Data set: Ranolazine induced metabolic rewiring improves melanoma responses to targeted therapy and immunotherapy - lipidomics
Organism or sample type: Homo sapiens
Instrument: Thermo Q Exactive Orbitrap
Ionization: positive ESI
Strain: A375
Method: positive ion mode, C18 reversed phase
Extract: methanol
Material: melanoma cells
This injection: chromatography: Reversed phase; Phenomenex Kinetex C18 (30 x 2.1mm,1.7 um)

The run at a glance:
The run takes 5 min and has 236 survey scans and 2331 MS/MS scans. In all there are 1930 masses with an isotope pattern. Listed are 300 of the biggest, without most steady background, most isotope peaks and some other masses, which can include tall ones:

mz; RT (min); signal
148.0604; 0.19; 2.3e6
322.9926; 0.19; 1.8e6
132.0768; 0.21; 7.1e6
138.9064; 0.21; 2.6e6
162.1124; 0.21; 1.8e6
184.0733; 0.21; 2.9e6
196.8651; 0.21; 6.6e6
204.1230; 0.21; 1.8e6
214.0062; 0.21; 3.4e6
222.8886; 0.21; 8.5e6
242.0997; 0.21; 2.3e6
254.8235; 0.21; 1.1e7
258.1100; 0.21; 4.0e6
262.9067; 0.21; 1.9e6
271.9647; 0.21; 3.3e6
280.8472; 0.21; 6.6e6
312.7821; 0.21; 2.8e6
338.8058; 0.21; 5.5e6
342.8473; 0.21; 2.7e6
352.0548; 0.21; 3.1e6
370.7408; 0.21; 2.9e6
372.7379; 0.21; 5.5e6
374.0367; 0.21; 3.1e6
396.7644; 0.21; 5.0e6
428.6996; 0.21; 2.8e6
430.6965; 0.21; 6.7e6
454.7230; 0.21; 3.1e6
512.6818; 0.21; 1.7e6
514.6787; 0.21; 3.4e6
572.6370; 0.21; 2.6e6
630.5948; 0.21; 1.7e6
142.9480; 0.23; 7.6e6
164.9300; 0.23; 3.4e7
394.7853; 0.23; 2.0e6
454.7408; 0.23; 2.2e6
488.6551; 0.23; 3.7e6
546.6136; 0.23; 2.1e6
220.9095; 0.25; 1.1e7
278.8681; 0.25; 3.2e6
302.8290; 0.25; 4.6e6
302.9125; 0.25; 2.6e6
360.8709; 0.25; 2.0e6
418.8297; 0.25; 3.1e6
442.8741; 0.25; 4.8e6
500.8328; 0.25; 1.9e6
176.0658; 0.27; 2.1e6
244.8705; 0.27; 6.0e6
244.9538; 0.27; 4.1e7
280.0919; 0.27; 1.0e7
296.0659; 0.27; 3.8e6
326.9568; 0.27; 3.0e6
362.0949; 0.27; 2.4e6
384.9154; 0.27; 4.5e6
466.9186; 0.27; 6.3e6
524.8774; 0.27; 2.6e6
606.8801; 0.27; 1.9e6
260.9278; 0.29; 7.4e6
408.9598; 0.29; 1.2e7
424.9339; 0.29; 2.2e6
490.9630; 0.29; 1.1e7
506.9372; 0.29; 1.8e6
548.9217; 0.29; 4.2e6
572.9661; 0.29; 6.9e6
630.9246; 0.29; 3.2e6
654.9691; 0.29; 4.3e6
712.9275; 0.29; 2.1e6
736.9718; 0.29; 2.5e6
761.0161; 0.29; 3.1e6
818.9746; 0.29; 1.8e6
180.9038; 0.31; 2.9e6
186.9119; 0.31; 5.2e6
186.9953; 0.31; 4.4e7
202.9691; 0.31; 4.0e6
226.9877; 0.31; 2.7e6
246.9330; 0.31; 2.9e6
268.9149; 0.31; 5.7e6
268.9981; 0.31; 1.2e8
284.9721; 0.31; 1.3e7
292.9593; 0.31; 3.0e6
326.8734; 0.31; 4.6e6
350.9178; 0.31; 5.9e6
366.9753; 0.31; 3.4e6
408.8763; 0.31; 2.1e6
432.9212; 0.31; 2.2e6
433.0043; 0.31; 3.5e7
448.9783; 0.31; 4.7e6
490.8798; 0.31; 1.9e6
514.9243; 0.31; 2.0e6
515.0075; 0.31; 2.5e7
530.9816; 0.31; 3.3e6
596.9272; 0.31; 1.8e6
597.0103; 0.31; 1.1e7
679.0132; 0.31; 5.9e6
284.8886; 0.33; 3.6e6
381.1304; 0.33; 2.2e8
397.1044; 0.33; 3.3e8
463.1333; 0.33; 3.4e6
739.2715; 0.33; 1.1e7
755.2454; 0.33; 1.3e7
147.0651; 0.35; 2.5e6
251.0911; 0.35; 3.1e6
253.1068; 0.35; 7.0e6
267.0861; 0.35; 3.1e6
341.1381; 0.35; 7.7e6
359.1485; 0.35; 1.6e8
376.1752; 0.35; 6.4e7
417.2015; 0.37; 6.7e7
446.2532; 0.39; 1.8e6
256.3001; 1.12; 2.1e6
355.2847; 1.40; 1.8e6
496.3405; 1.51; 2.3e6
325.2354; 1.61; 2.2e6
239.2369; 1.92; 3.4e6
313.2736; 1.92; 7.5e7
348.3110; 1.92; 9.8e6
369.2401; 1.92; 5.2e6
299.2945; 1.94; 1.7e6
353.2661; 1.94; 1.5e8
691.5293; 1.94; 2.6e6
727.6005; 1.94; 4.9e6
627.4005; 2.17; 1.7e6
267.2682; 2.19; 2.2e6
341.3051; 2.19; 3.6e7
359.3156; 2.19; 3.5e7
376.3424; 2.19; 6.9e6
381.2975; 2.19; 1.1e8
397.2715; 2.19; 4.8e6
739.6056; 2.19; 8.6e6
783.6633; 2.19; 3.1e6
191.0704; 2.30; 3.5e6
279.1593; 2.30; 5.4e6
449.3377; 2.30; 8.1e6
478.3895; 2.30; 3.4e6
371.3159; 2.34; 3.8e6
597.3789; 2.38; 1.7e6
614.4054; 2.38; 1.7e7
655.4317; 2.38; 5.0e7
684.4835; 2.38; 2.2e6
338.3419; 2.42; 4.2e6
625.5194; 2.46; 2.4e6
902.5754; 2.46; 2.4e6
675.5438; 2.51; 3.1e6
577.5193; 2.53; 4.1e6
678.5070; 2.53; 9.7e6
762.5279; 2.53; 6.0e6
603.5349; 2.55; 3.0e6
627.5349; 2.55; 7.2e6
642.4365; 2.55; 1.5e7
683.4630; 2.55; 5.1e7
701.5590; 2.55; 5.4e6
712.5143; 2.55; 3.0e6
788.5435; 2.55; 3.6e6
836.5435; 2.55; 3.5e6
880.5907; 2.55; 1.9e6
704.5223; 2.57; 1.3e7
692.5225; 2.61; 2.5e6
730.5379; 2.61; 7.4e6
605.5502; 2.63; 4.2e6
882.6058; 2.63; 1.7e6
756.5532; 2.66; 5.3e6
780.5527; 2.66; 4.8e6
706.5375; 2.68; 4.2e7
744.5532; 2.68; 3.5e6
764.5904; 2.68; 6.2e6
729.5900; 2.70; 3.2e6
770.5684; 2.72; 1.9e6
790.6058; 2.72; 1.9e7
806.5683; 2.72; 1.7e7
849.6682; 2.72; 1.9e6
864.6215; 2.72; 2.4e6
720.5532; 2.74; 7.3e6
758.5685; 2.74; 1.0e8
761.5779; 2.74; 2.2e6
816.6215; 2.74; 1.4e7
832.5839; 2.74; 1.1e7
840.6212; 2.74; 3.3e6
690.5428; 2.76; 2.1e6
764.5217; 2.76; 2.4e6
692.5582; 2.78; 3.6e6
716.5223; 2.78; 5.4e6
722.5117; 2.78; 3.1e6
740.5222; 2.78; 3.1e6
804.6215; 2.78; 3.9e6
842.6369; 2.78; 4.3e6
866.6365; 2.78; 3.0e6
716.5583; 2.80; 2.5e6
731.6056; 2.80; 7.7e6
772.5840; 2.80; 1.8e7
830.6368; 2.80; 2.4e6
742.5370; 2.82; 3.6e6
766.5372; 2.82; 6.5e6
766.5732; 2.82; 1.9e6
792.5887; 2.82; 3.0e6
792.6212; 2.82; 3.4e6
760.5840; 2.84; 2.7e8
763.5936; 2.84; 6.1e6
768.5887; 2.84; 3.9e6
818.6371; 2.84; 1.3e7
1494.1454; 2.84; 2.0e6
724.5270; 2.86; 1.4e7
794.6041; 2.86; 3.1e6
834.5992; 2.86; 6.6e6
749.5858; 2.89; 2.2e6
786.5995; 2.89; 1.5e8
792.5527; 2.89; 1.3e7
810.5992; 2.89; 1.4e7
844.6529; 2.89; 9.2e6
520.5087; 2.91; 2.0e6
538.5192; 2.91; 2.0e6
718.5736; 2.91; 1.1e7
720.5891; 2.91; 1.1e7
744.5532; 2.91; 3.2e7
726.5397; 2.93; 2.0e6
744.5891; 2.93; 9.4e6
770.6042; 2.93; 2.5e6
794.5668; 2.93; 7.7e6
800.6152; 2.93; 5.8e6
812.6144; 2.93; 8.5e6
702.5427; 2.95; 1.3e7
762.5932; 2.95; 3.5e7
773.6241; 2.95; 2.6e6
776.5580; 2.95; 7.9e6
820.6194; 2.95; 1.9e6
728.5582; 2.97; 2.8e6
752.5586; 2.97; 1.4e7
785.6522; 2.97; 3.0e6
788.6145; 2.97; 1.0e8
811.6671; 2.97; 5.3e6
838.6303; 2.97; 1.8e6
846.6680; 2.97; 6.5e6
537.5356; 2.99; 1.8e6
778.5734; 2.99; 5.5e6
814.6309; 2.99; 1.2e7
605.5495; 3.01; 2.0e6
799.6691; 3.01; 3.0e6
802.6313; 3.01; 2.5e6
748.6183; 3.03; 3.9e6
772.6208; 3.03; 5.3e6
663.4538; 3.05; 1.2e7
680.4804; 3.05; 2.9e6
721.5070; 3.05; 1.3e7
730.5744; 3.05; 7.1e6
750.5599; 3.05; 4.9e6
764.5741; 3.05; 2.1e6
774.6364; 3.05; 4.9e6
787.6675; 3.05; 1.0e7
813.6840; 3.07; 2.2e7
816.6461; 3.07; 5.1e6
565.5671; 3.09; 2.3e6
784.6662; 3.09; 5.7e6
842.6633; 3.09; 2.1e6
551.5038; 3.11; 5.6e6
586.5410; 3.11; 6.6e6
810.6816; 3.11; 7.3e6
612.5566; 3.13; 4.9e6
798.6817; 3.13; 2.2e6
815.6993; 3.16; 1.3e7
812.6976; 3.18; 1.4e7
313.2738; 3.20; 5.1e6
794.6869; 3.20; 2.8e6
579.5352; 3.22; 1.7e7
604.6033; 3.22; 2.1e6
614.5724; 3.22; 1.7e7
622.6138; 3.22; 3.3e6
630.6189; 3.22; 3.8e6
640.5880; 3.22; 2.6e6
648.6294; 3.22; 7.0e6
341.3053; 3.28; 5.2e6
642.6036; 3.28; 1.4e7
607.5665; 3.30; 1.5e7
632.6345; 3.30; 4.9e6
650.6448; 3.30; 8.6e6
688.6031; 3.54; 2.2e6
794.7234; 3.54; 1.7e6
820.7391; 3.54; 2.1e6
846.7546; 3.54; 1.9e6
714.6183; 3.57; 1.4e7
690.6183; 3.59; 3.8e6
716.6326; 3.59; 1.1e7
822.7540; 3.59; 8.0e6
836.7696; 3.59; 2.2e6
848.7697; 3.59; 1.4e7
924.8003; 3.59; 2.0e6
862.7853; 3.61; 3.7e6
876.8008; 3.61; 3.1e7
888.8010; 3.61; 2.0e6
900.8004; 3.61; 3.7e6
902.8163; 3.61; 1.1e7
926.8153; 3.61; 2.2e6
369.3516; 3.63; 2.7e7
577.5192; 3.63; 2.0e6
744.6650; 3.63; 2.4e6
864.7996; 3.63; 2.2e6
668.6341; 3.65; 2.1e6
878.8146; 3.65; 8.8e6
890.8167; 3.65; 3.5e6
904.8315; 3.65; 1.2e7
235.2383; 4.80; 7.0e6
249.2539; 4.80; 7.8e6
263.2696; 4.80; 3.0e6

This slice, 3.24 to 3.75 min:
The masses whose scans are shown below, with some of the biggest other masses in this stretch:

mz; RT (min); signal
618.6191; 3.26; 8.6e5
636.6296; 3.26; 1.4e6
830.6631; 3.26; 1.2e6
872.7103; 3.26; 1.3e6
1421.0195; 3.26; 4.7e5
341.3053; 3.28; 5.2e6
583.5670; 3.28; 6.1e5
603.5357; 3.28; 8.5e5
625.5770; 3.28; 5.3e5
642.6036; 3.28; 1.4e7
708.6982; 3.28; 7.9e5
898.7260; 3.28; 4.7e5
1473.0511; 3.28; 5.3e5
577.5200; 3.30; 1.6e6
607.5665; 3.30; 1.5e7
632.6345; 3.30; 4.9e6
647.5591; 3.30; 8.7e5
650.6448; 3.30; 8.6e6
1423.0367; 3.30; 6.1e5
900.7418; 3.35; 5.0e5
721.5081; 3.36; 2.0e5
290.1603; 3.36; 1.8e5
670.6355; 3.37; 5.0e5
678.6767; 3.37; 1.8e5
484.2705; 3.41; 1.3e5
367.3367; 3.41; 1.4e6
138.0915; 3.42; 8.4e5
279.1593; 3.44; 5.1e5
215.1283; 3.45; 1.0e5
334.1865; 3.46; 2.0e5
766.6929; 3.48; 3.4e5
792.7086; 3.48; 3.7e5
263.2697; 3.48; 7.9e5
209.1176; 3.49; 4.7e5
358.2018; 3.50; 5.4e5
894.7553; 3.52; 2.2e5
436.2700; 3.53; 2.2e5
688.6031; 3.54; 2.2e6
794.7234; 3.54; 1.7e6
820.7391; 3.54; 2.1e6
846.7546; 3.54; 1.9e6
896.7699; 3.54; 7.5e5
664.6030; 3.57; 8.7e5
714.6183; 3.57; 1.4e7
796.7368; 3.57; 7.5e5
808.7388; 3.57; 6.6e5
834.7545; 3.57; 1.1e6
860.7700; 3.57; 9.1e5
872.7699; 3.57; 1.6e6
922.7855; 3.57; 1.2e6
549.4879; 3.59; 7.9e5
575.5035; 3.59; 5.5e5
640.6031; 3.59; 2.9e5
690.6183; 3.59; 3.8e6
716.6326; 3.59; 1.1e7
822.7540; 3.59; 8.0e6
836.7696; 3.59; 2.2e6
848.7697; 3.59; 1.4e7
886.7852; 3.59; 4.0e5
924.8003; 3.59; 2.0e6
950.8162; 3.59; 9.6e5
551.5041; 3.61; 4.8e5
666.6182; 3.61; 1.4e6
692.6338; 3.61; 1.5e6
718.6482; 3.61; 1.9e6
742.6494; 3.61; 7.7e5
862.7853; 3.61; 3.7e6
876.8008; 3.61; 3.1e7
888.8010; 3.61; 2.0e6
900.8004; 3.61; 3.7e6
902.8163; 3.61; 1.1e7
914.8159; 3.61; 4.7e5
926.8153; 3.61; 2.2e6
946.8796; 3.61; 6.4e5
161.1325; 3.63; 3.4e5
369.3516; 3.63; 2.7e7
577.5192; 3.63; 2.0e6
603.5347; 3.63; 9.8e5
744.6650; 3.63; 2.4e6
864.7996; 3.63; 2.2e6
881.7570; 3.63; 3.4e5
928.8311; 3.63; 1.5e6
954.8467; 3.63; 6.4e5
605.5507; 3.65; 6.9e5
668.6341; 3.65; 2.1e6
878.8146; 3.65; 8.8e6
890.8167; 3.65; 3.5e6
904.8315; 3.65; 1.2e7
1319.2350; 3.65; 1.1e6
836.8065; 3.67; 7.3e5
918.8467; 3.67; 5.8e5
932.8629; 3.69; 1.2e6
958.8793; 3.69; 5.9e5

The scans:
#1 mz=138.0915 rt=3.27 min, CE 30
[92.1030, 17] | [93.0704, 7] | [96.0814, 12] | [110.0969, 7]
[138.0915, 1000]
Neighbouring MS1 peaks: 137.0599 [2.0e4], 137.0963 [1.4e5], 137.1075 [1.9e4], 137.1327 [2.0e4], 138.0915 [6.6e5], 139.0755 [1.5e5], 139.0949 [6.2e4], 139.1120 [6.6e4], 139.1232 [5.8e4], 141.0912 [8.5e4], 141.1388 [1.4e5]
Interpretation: Composition C8H12NO+; not identified further. This scan alone may not settle the call.
Peak formulas, by exact mass:
- 138.0915 C8H12NO+ precursor
- 110.0969 C7H12N+ loss of CO
- 96.0814 C6H10N+ loss of C2H2O
- 93.0704 C7H9+ loss of CH3NO

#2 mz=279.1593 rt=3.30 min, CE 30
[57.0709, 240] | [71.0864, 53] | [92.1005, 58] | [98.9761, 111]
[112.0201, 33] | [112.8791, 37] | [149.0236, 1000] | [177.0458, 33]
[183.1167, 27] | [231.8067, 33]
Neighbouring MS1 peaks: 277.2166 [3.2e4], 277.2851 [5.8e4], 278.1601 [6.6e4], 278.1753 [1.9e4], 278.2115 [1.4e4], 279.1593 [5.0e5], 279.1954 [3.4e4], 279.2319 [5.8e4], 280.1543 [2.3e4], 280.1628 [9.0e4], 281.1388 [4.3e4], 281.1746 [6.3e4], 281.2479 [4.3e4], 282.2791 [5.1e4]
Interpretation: [M+H]+ of C16H22O4; best candidate, uncertain: MEHP, CCCCC(CC)COC(=O)c1ccccc1C(=O)O. Class: Benzene and substituted derivatives.
Peak formulas, by exact mass:
- 149.0236 C8H5O3+
- 71.0864 C5H11+
- 57.0709 C4H9+
Structure candidates for C16H22O4 [M+H]+, most likely first:
- MEHP, CCCCC(CC)COC(=O)c1ccccc1C(=O)O (54%)
- Dibutyl phthalate, CCCCOC(=O)c1ccccc1C(=O)OCCCC (8%)
- Octyl hydrogen phthalate, CCCCCCCCOC(=O)c1ccccc1C(=O)O (6%)
- Diisobutyl phthalate, CC(C)COC(=O)c1ccccc1C(=O)OCC(C)C (4%)
- not listed (28%)

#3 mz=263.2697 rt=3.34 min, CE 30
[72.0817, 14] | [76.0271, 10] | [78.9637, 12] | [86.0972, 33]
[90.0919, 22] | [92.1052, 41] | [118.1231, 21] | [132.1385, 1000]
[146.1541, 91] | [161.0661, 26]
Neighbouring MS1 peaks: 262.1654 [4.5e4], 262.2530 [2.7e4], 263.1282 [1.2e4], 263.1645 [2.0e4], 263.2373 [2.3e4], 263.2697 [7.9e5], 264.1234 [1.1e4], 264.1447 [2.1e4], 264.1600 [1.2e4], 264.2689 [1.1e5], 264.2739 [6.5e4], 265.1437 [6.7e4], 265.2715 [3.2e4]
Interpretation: Ion formula probably C14H35N2O2+. This scan alone may not settle the call.
Peak formulas, by exact mass:
- 146.1541 C8H20NO+
- 132.1385 C7H18NO+

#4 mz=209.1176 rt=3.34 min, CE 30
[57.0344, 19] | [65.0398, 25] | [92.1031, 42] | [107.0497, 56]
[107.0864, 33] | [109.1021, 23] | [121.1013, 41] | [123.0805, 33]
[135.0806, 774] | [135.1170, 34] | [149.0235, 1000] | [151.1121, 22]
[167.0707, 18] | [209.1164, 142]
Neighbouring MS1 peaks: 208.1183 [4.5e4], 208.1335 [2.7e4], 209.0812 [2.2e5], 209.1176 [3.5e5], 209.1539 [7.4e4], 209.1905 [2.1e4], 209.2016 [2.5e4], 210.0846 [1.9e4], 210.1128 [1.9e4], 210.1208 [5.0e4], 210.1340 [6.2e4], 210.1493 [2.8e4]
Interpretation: Composition C12H17O3+; not identified further. Possibly formed in the source. Much of the strong signal is not assigned to this ion. The spectrum may be mixed.

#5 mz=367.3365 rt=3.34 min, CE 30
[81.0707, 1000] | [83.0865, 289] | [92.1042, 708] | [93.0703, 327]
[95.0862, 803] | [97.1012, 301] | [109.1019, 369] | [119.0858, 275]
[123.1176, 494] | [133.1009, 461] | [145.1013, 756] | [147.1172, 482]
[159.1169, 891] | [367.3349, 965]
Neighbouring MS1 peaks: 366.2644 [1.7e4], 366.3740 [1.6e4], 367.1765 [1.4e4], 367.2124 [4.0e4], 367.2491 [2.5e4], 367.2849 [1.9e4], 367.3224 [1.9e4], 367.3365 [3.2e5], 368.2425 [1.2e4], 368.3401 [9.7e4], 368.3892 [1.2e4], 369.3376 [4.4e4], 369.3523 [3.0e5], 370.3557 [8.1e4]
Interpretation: Fragments with one fitting formula: 147.1172 C11H15+, 145.1013 C11H13+, 123.1176 C9H15+, 119.0858 C9H11+, 109.1019 C8H13+, 97.1012 C7H13+, 95.0862 C7H11+, 93.0703 C7H9+, 83.0865 C6H11+, 81.0707 C6H9+.

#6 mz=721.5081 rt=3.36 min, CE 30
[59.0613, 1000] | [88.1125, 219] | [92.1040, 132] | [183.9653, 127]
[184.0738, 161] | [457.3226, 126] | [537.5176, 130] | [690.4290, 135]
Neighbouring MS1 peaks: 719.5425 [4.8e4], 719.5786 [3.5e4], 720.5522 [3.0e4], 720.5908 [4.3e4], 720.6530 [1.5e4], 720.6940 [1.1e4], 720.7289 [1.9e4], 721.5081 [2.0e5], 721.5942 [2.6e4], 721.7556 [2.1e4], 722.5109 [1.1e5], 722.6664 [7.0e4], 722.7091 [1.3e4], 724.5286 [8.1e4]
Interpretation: Fragments with one fitting formula: 88.1125 C5H14N+, 59.0613 C2H7N2+.

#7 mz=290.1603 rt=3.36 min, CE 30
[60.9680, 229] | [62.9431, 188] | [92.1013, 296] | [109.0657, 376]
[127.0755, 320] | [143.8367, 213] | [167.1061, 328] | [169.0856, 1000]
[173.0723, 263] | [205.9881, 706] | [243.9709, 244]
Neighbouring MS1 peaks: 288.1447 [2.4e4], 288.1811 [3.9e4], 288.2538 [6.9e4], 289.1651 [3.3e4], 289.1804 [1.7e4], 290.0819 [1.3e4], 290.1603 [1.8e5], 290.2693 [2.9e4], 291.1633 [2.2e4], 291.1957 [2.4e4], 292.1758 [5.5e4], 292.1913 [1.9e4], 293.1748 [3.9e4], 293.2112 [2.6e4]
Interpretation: Ion formula probably C13H24NO6+. This spectrum alone may not be enough to confirm it.

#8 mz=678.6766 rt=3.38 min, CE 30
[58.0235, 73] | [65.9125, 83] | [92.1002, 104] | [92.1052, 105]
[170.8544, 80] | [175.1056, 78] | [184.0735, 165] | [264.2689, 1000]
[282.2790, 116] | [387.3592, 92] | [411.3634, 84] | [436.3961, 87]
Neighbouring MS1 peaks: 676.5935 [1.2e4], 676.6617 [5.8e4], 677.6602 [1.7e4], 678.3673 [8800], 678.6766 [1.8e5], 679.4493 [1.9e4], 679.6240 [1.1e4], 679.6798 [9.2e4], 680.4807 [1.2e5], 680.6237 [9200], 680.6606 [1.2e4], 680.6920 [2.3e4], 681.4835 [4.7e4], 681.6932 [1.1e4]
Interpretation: Fragments are those of a ceramide. Mass fits Cer 18:1;O2/26:0, C44H87NO3, as [M+H]+. Double-bond positions are not determined.
Peak formulas, by exact mass:
- 264.2689 C18H34N+

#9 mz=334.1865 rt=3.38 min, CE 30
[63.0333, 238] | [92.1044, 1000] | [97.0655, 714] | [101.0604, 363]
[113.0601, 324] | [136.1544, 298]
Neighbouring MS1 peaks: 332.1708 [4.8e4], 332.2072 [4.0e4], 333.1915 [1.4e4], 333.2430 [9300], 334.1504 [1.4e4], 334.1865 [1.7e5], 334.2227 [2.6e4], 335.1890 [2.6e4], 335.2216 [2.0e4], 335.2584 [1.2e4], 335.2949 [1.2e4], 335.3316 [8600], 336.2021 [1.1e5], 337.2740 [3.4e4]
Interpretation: Ion formula probably C15H28NO7+. Much of the strong signal is not assigned to this ion.

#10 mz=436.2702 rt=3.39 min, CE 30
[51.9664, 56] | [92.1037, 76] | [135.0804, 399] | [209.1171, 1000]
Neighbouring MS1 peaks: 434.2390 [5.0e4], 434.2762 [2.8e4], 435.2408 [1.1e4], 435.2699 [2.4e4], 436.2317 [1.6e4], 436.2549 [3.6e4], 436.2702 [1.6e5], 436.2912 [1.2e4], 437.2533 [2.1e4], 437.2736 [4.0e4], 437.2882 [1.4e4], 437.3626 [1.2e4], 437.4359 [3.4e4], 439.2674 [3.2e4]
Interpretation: Ion formula probably C24H38NO6+. Another ion of the same compound would help confirm this.

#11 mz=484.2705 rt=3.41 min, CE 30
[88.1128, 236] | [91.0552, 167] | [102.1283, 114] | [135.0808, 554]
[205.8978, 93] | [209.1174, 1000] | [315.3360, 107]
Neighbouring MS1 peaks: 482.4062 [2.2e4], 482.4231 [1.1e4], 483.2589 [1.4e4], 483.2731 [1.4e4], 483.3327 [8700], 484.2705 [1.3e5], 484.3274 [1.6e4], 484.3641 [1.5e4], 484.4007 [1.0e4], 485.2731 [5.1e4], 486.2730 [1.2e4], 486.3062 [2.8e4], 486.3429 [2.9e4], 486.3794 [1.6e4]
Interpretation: Composition C28H38NO6+; not identified further. Class: Benzene and substituted derivatives. This scan alone may not settle the call.
Peak formulas, by exact mass:
- 209.1174 C12H17O3+
- 135.0808 C9H11O+
- 91.0552 C7H7+

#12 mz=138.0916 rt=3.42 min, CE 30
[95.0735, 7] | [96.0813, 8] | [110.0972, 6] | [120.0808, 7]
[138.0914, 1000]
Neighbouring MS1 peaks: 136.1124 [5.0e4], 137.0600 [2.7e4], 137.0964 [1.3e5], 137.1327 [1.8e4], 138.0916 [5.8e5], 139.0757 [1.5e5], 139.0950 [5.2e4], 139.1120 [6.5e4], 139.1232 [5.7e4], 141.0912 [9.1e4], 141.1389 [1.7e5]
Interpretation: Ion C8H12NO+, likely [M+H]+ of C8H11NO; structure open.
Peak formulas, by exact mass:
- 138.0914 C8H12NO+ precursor
- 120.0808 C8H10N+ loss of H2O
- 110.0972 C7H12N+ loss of CO
- 96.0813 C6H10N+ loss of C2H2O

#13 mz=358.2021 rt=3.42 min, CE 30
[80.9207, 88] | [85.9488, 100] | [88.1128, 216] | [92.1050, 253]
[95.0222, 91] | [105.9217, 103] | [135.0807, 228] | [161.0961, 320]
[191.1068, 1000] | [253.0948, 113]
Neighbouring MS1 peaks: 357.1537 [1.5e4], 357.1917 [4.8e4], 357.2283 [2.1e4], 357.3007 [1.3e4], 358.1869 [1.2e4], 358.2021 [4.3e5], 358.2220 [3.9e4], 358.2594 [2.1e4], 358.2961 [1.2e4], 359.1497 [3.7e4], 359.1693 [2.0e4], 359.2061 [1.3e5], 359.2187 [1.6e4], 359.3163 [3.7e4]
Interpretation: Composition C21H28NO4+; not identified further. This scan alone may not settle the call.
Peak formulas, by exact mass:
- 191.1068 C12H15O2+
- 161.0961 C11H13O+
- 135.0807 C9H11O+
- 88.1128 C5H14N+

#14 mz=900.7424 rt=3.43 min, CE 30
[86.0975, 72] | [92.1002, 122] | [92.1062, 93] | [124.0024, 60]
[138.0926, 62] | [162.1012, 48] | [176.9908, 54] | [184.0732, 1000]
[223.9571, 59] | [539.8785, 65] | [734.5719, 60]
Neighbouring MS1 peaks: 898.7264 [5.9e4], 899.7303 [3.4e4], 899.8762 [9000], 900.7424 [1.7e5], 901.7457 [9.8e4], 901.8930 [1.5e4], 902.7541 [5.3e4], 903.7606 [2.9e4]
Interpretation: Lipid: PC 44:1 (C52H102NO8P, [M+H]+). Only the total of carbons and double bonds is known.
Peak formulas, by exact mass:
- 734.5719 C40H81NO8P+
- 138.0926 C8H12NO+
- 86.0975 C5H12N+

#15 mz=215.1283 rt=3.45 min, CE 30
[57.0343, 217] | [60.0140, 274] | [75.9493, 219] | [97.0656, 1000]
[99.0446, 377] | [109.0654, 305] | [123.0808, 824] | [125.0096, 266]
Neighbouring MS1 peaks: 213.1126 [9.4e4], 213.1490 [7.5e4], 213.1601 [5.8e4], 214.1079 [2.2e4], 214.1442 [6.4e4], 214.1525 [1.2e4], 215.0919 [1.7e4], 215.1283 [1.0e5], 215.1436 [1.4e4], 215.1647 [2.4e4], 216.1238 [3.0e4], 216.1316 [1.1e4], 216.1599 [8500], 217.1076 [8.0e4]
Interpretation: Ion formula probably C11H19O4+.
Peak formulas, by exact mass:
- 123.0808 C8H11O+ loss of C3H8O3
- 109.0654 C7H9O+
- 99.0446 C5H7O2+
- 97.0656 C6H9O+
- 57.0343 C3H5O+

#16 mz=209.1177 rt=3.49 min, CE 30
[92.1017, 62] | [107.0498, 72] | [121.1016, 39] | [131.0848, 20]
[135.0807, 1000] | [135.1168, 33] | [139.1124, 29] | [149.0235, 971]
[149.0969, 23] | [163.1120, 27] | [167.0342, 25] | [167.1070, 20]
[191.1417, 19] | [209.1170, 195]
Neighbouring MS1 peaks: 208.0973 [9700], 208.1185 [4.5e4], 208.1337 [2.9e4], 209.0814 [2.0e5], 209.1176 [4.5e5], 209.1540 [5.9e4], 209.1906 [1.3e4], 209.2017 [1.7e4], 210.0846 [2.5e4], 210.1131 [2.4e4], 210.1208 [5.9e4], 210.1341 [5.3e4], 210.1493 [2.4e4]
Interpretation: Composition C12H17O3+; not identified further. Possibly formed in the source.
Peak formulas, by exact mass:
- 209.1170 C12H17O3+ precursor
- 135.0807 C9H11O+ loss of C3H6O2
- 107.0498 C7H7O+

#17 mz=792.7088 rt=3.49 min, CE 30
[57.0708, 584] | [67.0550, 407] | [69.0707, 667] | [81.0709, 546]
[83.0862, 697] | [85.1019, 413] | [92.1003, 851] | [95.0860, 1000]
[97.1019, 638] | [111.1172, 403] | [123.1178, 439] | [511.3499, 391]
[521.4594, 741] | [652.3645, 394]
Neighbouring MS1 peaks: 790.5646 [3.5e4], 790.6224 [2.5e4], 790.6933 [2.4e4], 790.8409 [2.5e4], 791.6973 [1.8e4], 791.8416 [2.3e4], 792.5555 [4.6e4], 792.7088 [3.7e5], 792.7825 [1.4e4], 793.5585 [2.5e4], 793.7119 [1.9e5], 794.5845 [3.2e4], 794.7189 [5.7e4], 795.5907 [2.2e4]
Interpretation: Ion formula probably C49H94NO6+.
Peak formulas, by exact mass:
- 521.4594 C33H61O4+
- 123.1178 C9H15+
- 111.1172 C8H15+
- 97.1019 C7H13+
- 95.0860 C7H11+
- 85.1019 C6H13+
- 83.0862 C6H11+
- 81.0709 C6H9+
- 69.0707 C5H9+
- 67.0550 C5H7+
- 57.0708 C4H9+

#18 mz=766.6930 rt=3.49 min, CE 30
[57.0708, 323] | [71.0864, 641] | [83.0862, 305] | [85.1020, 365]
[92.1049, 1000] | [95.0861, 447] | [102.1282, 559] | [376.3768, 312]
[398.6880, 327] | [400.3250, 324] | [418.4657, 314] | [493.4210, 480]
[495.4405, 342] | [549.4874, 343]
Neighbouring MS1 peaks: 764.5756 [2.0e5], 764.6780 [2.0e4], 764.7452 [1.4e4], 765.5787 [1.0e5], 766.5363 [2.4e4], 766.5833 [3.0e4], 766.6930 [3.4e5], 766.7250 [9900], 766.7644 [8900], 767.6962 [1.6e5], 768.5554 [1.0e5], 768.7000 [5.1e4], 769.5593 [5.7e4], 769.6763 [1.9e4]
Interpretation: Composition C47H92NO6+; not identified further.

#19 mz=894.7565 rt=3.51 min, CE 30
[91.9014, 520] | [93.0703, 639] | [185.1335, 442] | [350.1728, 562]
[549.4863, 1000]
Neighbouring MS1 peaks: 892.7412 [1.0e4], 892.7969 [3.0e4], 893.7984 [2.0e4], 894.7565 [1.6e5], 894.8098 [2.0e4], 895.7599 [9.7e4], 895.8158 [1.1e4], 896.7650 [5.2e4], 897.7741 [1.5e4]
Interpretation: Ion formula probably C57H100NO6+.
Peak formulas, by exact mass:
- 350.1728 C19H26O6+•
- 185.1335 C14H17+
- 93.0703 C7H9+

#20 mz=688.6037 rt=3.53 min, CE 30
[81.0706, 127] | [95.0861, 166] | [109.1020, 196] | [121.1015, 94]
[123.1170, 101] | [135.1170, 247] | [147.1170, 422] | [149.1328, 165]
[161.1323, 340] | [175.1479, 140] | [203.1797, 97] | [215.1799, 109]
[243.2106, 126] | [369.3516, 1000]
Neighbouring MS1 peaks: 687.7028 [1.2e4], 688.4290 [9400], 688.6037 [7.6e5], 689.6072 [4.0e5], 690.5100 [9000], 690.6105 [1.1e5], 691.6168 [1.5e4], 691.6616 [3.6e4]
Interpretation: Level 3: CE 20:5 | C47H74O2 | [M+NH4]+. Double-bond position and branching are not determined.
Peak formulas, by exact mass:
- 215.1799 C16H23+
- 203.1797 C15H23+
- 149.1328 C11H17+
- 147.1170 C11H15+
- 135.1170 C10H15+
- 123.1170 C9H15+
- 121.1015 C9H13+
- 109.1020 C8H13+
- 95.0861 C7H11+
- 81.0706 C6H9+

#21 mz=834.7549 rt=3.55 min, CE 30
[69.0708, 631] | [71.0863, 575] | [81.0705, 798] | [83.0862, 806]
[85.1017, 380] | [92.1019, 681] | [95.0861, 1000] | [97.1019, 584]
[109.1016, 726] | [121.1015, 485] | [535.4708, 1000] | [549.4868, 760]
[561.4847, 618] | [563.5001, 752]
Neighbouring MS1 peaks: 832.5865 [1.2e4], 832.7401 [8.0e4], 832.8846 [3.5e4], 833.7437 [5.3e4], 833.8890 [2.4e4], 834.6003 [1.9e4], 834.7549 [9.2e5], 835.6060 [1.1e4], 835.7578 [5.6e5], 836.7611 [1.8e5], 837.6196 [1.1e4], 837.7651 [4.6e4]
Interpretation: Ion C52H100NO6+, likely [M+NH4]+ of C52H96O6; structure open. Class: Glycerolipids.
Peak formulas, by exact mass:
- 121.1015 C9H13+
- 109.1016 C8H13+
- 97.1019 C7H13+
- 95.0861 C7H11+
- 85.1017 C6H13+
- 83.0862 C6H11+
- 81.0705 C6H9+
- 71.0863 C5H11+
- 69.0708 C5H9+

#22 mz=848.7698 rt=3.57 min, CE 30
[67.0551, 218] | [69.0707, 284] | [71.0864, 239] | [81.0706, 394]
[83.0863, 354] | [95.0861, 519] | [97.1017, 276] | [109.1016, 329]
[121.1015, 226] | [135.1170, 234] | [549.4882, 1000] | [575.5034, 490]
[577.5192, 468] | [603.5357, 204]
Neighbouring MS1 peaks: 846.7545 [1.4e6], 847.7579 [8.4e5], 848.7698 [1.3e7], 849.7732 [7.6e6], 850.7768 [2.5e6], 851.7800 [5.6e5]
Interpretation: Lipid: TG 50:2 (C53H98O6, [M+NH4]+).
Peak formulas, by exact mass:
- 603.5357 C39H71O4+
- 549.4882 C35H65O4+
- 135.1170 C10H15+
- 121.1015 C9H13+
- 109.1016 C8H13+
- 97.1017 C7H13+
- 95.0861 C7H11+
- 83.0863 C6H11+
- 81.0706 C6H9+
- 71.0864 C5H11+
- 69.0707 C5H9+
- 67.0551 C5H7+

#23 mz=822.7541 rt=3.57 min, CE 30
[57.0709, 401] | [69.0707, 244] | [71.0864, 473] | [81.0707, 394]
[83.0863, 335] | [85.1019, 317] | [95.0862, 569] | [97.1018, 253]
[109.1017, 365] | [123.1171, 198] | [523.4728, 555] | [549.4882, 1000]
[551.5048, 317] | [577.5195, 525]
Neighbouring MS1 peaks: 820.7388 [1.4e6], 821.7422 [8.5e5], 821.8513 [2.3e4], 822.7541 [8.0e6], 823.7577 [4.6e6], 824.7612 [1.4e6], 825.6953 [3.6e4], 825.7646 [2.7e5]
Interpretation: [M+NH4]+ of TG 48:1, C51H96O6 (rule-based lipid annotation).
Peak formulas, by exact mass:
- 577.5195 C37H69O4+
- 551.5048 C35H67O4+
- 549.4882 C35H65O4+
- 523.4728 C33H63O4+
- 123.1171 C9H15+
- 109.1017 C8H13+
- 97.1018 C7H13+
- 95.0862 C7H11+
- 85.1019 C6H13+
- 83.0863 C6H11+
- 81.0707 C6H9+
- 71.0864 C5H11+
- 69.0707 C5H9+
- 57.0709 C4H9+

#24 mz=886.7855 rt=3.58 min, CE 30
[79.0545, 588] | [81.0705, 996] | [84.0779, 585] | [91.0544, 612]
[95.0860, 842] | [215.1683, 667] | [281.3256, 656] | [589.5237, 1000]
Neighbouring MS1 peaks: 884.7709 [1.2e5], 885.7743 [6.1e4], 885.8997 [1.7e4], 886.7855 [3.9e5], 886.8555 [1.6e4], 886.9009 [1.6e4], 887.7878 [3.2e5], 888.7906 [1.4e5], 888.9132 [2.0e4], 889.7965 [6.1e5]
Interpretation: Composition C56H104NO6+; not identified further. Class: Glycerolipids.
Peak formulas, by exact mass:
- 589.5237 C38H69O4+
- 215.1683 C15H21N+•
- 95.0860 C7H11+
- 91.0544 C7H7+
- 81.0705 C6H9+
- 79.0545 C6H7+

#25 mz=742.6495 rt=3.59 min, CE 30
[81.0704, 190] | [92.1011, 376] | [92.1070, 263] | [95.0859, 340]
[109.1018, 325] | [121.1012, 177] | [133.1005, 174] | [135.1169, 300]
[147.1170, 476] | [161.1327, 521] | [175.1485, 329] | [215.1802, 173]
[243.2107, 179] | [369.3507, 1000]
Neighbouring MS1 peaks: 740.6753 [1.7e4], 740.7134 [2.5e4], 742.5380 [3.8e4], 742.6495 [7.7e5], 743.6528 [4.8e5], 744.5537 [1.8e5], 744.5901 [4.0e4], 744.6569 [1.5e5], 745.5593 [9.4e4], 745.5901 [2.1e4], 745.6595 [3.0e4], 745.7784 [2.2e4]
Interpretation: A weak lead: CE 24:6, C51H80O2, [M+NH4]+.
Peak formulas, by exact mass:
- 215.1802 C16H23+
- 175.1485 C13H19+
- 161.1327 C12H17+
- 147.1170 C11H15+
- 135.1169 C10H15+
- 121.1012 C9H13+
- 109.1018 C8H13+
- 95.0859 C7H11+
- 81.0704 C6H9+

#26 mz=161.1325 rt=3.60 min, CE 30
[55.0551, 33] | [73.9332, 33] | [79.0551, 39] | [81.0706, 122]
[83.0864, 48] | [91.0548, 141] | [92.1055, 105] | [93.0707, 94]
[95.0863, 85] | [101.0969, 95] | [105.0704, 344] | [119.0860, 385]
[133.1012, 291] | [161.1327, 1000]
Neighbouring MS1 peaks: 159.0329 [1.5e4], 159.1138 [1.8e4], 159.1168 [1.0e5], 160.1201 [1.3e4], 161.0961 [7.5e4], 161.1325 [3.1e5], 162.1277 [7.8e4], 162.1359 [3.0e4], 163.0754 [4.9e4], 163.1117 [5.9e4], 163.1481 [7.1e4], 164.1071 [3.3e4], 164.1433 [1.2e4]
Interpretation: Appears at about the same time as scan 25, which has this ion among its fragments, so it may be a piece formed before the scan. Without that clue: Composition C12H17+; not identified further. Possibly formed in the source.
Peak formulas, by exact mass:
- 161.1327 C12H17+ precursor
- 133.1012 C10H13+ loss of C2H4
- 119.0860 C9H11+ loss of C3H6
- 105.0704 C8H9+ loss of C4H8
- 95.0863 C7H11+ loss of C5H6
- 93.0707 C7H9+ loss of C5H8
- 91.0548 C7H7+ loss of C5H10
- 83.0864 C6H11+ loss of C6H6
- 81.0706 C6H9+ loss of C6H8
- 79.0551 C6H7+ loss of C6H10
- 55.0551 C4H7+

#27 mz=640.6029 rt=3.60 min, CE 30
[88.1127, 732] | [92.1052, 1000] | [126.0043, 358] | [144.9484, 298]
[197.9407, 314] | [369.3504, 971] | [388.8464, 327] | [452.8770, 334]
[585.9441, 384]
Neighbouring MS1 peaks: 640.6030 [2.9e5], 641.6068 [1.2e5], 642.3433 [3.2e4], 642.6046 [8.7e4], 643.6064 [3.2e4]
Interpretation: Ion formula probably C43H78NO2+. Much of the strong signal is not assigned to this ion.

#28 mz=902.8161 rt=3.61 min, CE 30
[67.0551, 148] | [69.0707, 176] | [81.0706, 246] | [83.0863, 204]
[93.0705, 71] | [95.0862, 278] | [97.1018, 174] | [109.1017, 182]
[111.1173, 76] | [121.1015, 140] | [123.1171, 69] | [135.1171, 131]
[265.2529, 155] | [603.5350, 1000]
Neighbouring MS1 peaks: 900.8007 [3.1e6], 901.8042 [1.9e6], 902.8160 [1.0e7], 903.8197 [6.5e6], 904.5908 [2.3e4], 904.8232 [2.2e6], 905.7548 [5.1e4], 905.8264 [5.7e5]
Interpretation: Level 3: TG 54:3 | C57H104O6 | [M+NH4]+.
Peak formulas, by exact mass:
- 265.2529 C18H33O+
- 135.1171 C10H15+
- 123.1171 C9H15+
- 121.1015 C9H13+
- 111.1173 C8H15+
- 109.1017 C8H13+
- 97.1018 C7H13+
- 95.0862 C7H11+
- 93.0705 C7H9+
- 83.0863 C6H11+
- 81.0706 C6H9+
- 69.0707 C5H9+
- 67.0551 C5H7+

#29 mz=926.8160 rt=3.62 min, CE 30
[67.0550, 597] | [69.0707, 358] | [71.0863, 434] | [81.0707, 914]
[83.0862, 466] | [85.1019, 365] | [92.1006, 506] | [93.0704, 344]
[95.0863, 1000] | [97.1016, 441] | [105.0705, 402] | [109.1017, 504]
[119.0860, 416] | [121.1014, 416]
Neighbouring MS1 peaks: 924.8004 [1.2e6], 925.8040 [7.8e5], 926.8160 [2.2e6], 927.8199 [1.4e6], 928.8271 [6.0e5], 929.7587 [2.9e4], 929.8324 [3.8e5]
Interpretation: triacylglycerol; TG 56:5; C59H104O6; [M+NH4]+. Sum composition; the individual chains are not resolved.
Peak formulas, by exact mass:
- 121.1014 C9H13+
- 119.0860 C9H11+
- 109.1017 C8H13+
- 105.0705 C8H9+
- 97.1016 C7H13+
- 95.0863 C7H11+
- 93.0704 C7H9+
- 85.1019 C6H13+
- 83.0862 C6H11+
- 81.0707 C6H9+
- 71.0863 C5H11+
- 69.0707 C5H9+
- 67.0550 C5H7+

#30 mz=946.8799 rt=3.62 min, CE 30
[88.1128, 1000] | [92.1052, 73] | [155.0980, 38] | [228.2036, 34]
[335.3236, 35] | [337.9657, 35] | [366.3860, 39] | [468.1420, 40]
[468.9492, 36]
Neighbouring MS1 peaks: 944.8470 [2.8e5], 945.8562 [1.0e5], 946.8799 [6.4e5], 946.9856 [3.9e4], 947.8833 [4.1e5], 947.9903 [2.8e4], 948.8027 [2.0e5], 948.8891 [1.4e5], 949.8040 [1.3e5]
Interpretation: Ion formula probably C60H116NO6+.

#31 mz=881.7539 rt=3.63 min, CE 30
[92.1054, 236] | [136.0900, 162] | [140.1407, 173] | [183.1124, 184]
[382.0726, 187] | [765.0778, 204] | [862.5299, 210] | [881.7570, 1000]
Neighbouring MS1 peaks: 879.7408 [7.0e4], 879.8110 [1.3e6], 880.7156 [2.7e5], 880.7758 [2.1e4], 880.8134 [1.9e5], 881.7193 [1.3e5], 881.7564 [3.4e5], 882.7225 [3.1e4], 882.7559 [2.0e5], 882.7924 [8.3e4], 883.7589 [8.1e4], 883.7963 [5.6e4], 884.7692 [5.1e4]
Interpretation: Composition C55H102NaO6+; not identified further. Another ion of the same compound would help confirm this.

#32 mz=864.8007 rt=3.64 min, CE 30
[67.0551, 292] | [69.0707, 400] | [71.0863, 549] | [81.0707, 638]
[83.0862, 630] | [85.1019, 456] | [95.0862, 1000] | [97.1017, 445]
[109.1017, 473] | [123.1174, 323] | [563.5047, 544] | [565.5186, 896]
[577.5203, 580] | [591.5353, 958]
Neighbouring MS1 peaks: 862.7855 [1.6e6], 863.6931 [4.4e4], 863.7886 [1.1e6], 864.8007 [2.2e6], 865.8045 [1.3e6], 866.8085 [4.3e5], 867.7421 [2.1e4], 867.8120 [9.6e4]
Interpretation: [M+NH4]+ of TG 51:1, C54H102O6 (rule-based lipid annotation).
Peak formulas, by exact mass:
- 591.5353 C38H71O4+
- 577.5203 C37H69O4+
- 563.5047 C36H67O4+
- 123.1174 C9H15+
- 109.1017 C8H13+
- 97.1017 C7H13+
- 95.0862 C7H11+
- 85.1019 C6H13+
- 83.0862 C6H11+
- 81.0707 C6H9+
- 71.0863 C5H11+
- 69.0707 C5H9+
- 67.0551 C5H7+

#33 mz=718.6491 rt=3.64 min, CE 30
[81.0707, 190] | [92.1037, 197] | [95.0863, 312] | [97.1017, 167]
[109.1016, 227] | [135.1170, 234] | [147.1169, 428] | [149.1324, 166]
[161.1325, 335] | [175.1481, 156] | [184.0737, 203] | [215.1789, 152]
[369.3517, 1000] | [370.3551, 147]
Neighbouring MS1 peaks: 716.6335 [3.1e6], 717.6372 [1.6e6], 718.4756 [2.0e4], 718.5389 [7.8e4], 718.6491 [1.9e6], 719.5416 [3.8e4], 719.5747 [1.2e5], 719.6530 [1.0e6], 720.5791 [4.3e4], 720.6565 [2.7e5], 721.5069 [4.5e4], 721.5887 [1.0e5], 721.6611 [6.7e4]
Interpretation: Lipid: CE 22:4 (C49H80O2, [M+NH4]+). Double-bond position and branching are not determined.
Peak formulas, by exact mass:
- 175.1481 C13H19+
- 161.1325 C12H17+
- 149.1324 C11H17+
- 147.1169 C11H15+
- 135.1170 C10H15+
- 109.1016 C8H13+
- 97.1017 C7H13+
- 95.0863 C7H11+
- 81.0707 C6H9+

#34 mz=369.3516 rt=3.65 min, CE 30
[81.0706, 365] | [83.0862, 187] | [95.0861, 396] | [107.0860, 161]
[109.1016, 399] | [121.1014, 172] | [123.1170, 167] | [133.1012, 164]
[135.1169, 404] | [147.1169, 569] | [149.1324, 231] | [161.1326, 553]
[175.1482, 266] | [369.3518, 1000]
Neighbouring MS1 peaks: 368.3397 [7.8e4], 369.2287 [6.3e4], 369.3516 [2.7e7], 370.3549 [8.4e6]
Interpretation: Composition C27H45+; not identified further. Class: Steroids and steroid derivatives. Possibly formed in the source.
Peak formulas, by exact mass:
- 369.3518 C27H45+ precursor
- 175.1482 C13H19+
- 161.1326 C12H17+
- 149.1324 C11H17+
- 147.1169 C11H15+
- 135.1169 C10H15+
- 133.1012 C10H13+
- 123.1170 C9H15+
- 121.1014 C9H13+
- 109.1016 C8H13+
- 107.0860 C8H11+
- 95.0861 C7H11+
- 83.0862 C6H11+
- 81.0706 C6H9+

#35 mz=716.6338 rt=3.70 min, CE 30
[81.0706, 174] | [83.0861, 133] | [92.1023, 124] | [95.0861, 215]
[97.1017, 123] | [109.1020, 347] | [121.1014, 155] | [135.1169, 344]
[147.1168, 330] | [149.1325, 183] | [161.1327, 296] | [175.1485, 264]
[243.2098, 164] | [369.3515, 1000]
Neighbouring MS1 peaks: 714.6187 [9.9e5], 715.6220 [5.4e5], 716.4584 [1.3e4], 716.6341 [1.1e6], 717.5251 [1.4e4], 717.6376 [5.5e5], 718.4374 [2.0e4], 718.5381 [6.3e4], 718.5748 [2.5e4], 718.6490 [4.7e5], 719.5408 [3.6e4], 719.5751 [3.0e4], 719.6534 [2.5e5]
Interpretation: Composition C49H82NO2+; not identified further. Class: Steroids and steroid derivatives.
Peak formulas, by exact mass:
- 175.1485 C13H19+
- 161.1327 C12H17+
- 149.1325 C11H17+
- 147.1168 C11H15+
- 135.1169 C10H15+
- 121.1014 C9H13+
- 109.1020 C8H13+
- 97.1017 C7H13+
- 95.0861 C7H11+
- 83.0861 C6H11+
- 81.0706 C6H9+

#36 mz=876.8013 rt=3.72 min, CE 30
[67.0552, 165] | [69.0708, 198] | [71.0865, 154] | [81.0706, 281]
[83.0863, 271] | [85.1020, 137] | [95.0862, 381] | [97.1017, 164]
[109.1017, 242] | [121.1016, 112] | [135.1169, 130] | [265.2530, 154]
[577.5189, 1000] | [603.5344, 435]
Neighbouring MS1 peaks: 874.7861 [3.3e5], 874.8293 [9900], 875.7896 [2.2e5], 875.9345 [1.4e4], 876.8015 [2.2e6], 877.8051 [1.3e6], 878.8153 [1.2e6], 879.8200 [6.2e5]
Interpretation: [M+NH4]+ of TG 52:2, C55H102O6 (rule-based lipid annotation).
Peak formulas, by exact mass:
- 265.2530 C18H33O+
- 135.1169 C10H15+
- 121.1016 C9H13+
- 109.1017 C8H13+
- 97.1017 C7H13+
- 95.0862 C7H11+
- 85.1020 C6H13+
- 83.0863 C6H11+
- 81.0706 C6H9+
- 71.0865 C5H11+
- 69.0708 C5H9+
- 67.0552 C5H7+

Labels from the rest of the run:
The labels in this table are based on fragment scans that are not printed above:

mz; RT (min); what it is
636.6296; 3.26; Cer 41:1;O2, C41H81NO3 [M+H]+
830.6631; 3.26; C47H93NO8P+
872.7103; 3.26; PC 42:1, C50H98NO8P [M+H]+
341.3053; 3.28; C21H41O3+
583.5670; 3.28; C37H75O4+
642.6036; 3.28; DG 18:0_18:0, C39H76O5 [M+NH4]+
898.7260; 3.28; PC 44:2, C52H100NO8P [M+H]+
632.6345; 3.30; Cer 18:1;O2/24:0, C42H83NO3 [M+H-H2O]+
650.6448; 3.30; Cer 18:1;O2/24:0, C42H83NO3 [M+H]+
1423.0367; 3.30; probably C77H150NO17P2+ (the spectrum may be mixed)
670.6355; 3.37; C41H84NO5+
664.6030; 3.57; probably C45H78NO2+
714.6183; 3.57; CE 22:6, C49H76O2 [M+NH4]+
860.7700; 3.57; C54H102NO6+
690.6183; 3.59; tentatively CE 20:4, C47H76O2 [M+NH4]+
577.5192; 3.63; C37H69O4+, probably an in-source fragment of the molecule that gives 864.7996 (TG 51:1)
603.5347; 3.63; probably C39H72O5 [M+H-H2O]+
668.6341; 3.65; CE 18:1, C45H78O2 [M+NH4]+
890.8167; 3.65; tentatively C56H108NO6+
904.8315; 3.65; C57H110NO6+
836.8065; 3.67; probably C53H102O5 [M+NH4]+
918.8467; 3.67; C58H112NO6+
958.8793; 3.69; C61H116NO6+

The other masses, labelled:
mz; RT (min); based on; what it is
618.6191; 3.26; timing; probably [M+H-H2O]+ of the molecule that gives 636.6296 (Cer 41:1;O2)
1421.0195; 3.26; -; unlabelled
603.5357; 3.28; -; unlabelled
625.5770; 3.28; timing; probably [M+H]+ of the molecule that gives 642.6036 (DG 18:0_18:0)
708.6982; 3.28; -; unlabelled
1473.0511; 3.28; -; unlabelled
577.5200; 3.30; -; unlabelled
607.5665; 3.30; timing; probably [M+H-H2O]+ of the molecule that gives 642.6036 (DG 18:0_18:0)
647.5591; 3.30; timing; probably [M+Na]+ of the molecule that gives 642.6036 (DG 18:0_18:0)
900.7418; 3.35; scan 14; PC 44:1, C52H102NO8P [M+H]+
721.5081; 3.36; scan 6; unlabelled
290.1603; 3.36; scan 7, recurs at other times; tentatively C13H24NO6+ (perhaps background, or a peak's tail)
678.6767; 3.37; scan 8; Cer 18:1;O2/26:0, C44H87NO3 [M+H]+
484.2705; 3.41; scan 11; probably C28H38NO6+
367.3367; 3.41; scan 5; unlabelled
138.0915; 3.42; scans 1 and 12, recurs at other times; probably C8H11NO [M+H]+ (perhaps background, or a peak's tail)
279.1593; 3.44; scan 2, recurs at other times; tentatively MEHP, C16H22O4 [M+H]+, usually a lab contaminant (perhaps background, or a peak's tail)
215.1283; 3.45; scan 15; tentatively C11H19O4+
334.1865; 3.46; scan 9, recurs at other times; tentatively C15H28NO7+ (the spectrum may be mixed) (perhaps background, or a peak's tail)
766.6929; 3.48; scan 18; probably C47H92NO6+
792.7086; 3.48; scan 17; tentatively C49H94NO6+
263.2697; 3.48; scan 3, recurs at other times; tentatively C14H35N2O2+ (perhaps background, or a peak's tail)
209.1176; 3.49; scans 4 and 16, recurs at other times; probably C12H17O3+ (the spectrum may be mixed) (perhaps background, or a peak's tail)
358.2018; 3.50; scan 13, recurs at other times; probably C21H28NO4+ (perhaps background, or a peak's tail)
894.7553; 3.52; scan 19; tentatively C57H100NO6+
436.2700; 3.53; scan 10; tentatively C24H38NO6+
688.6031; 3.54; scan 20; CE 20:5, C47H74O2 [M+NH4]+
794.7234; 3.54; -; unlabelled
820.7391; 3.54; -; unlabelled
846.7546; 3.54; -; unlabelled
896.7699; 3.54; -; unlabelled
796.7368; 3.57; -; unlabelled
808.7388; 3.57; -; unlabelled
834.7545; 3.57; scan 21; probably C52H96O6 [M+NH4]+
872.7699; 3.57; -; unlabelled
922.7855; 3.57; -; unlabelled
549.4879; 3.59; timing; probably an in-source fragment of the molecule that gives 848.7697 (TG 50:2)
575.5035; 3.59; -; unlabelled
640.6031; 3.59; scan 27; tentatively C43H78NO2+ (the spectrum may be mixed)
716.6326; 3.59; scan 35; C49H82NO2+
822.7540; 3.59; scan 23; TG 48:1, C51H96O6 [M+NH4]+
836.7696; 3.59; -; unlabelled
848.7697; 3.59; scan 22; TG 50:2, C53H98O6 [M+NH4]+
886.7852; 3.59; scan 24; C56H104NO6+
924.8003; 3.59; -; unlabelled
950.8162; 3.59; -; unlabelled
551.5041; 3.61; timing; probably an in-source fragment of the molecule that gives 822.7540 (TG 48:1)
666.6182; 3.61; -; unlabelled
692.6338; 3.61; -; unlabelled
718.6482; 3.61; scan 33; CE 22:4, C49H80O2 [M+NH4]+
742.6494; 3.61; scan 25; tentatively CE 24:6, C51H80O2 [M+NH4]+
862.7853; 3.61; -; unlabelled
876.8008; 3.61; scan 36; TG 52:2, C55H102O6 [M+NH4]+
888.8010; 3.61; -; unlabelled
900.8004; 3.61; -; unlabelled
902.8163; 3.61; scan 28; TG 54:3, C57H104O6 [M+NH4]+
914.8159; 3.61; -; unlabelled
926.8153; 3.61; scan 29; TG 56:5, C59H104O6 [M+NH4]+
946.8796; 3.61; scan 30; tentatively C60H116NO6+
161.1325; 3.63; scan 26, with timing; C12H17+, probably an in-source fragment of the molecule that gives 742.6494 (tentatively CE 24:6)
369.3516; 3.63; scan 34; C27H45+
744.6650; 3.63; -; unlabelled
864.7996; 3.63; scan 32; TG 51:1, C54H102O6 [M+NH4]+
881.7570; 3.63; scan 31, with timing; probably [M+Na]+ of the molecule that gives 876.8008 (TG 52:2)
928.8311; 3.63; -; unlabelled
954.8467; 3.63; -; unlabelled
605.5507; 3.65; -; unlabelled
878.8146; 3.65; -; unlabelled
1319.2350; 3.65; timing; probably [2M+NH4]+ of the molecule that gives 668.6341 (CE 18:1)
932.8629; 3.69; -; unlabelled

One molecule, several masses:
- At 3.26 min, 2 masses probably come from one molecule, Cer 41:1;O2 (C41H81NO3): 636.6296 [M+H]+ and 618.6191 [M+H-H2O]+.
- At 3.28 min, 4 masses probably come from one molecule, DG 18:0_18:0 (C39H76O5): 642.6036 [M+NH4]+, 625.5770 [M+H]+, 647.5591 [M+Na]+ and 607.5665 [M+H-H2O]+.
- At 3.59 min, 2 masses probably come from one molecule, TG 50:2 (C53H98O6): 848.7697 [M+NH4]+ and 549.4879 fragment.
- At 3.59 min, 2 masses probably come from one molecule, TG 48:1 (C51H96O6): 822.7540 [M+NH4]+ and 551.5041 fragment.
- At 3.61 min, 2 masses probably come from one molecule, TG 52:2 (C55H102O6): 876.8008 [M+NH4]+ and 881.7570 [M+Na]+.
- At 3.61 min, 2 masses probably come from one molecule, tentatively CE 24:6 (C51H80O2): 742.6494 [M+NH4]+ and 161.1325 fragment.
- At 3.63 min, 2 masses probably come from one molecule, TG 51:1 (C54H102O6): 864.7996 [M+NH4]+ and 577.5192 fragment.
- At 3.65 min, 2 masses probably come from one molecule, CE 18:1 (C45H78O2): 668.6341 [M+NH4]+ and 1319.2350 [2M+NH4]+.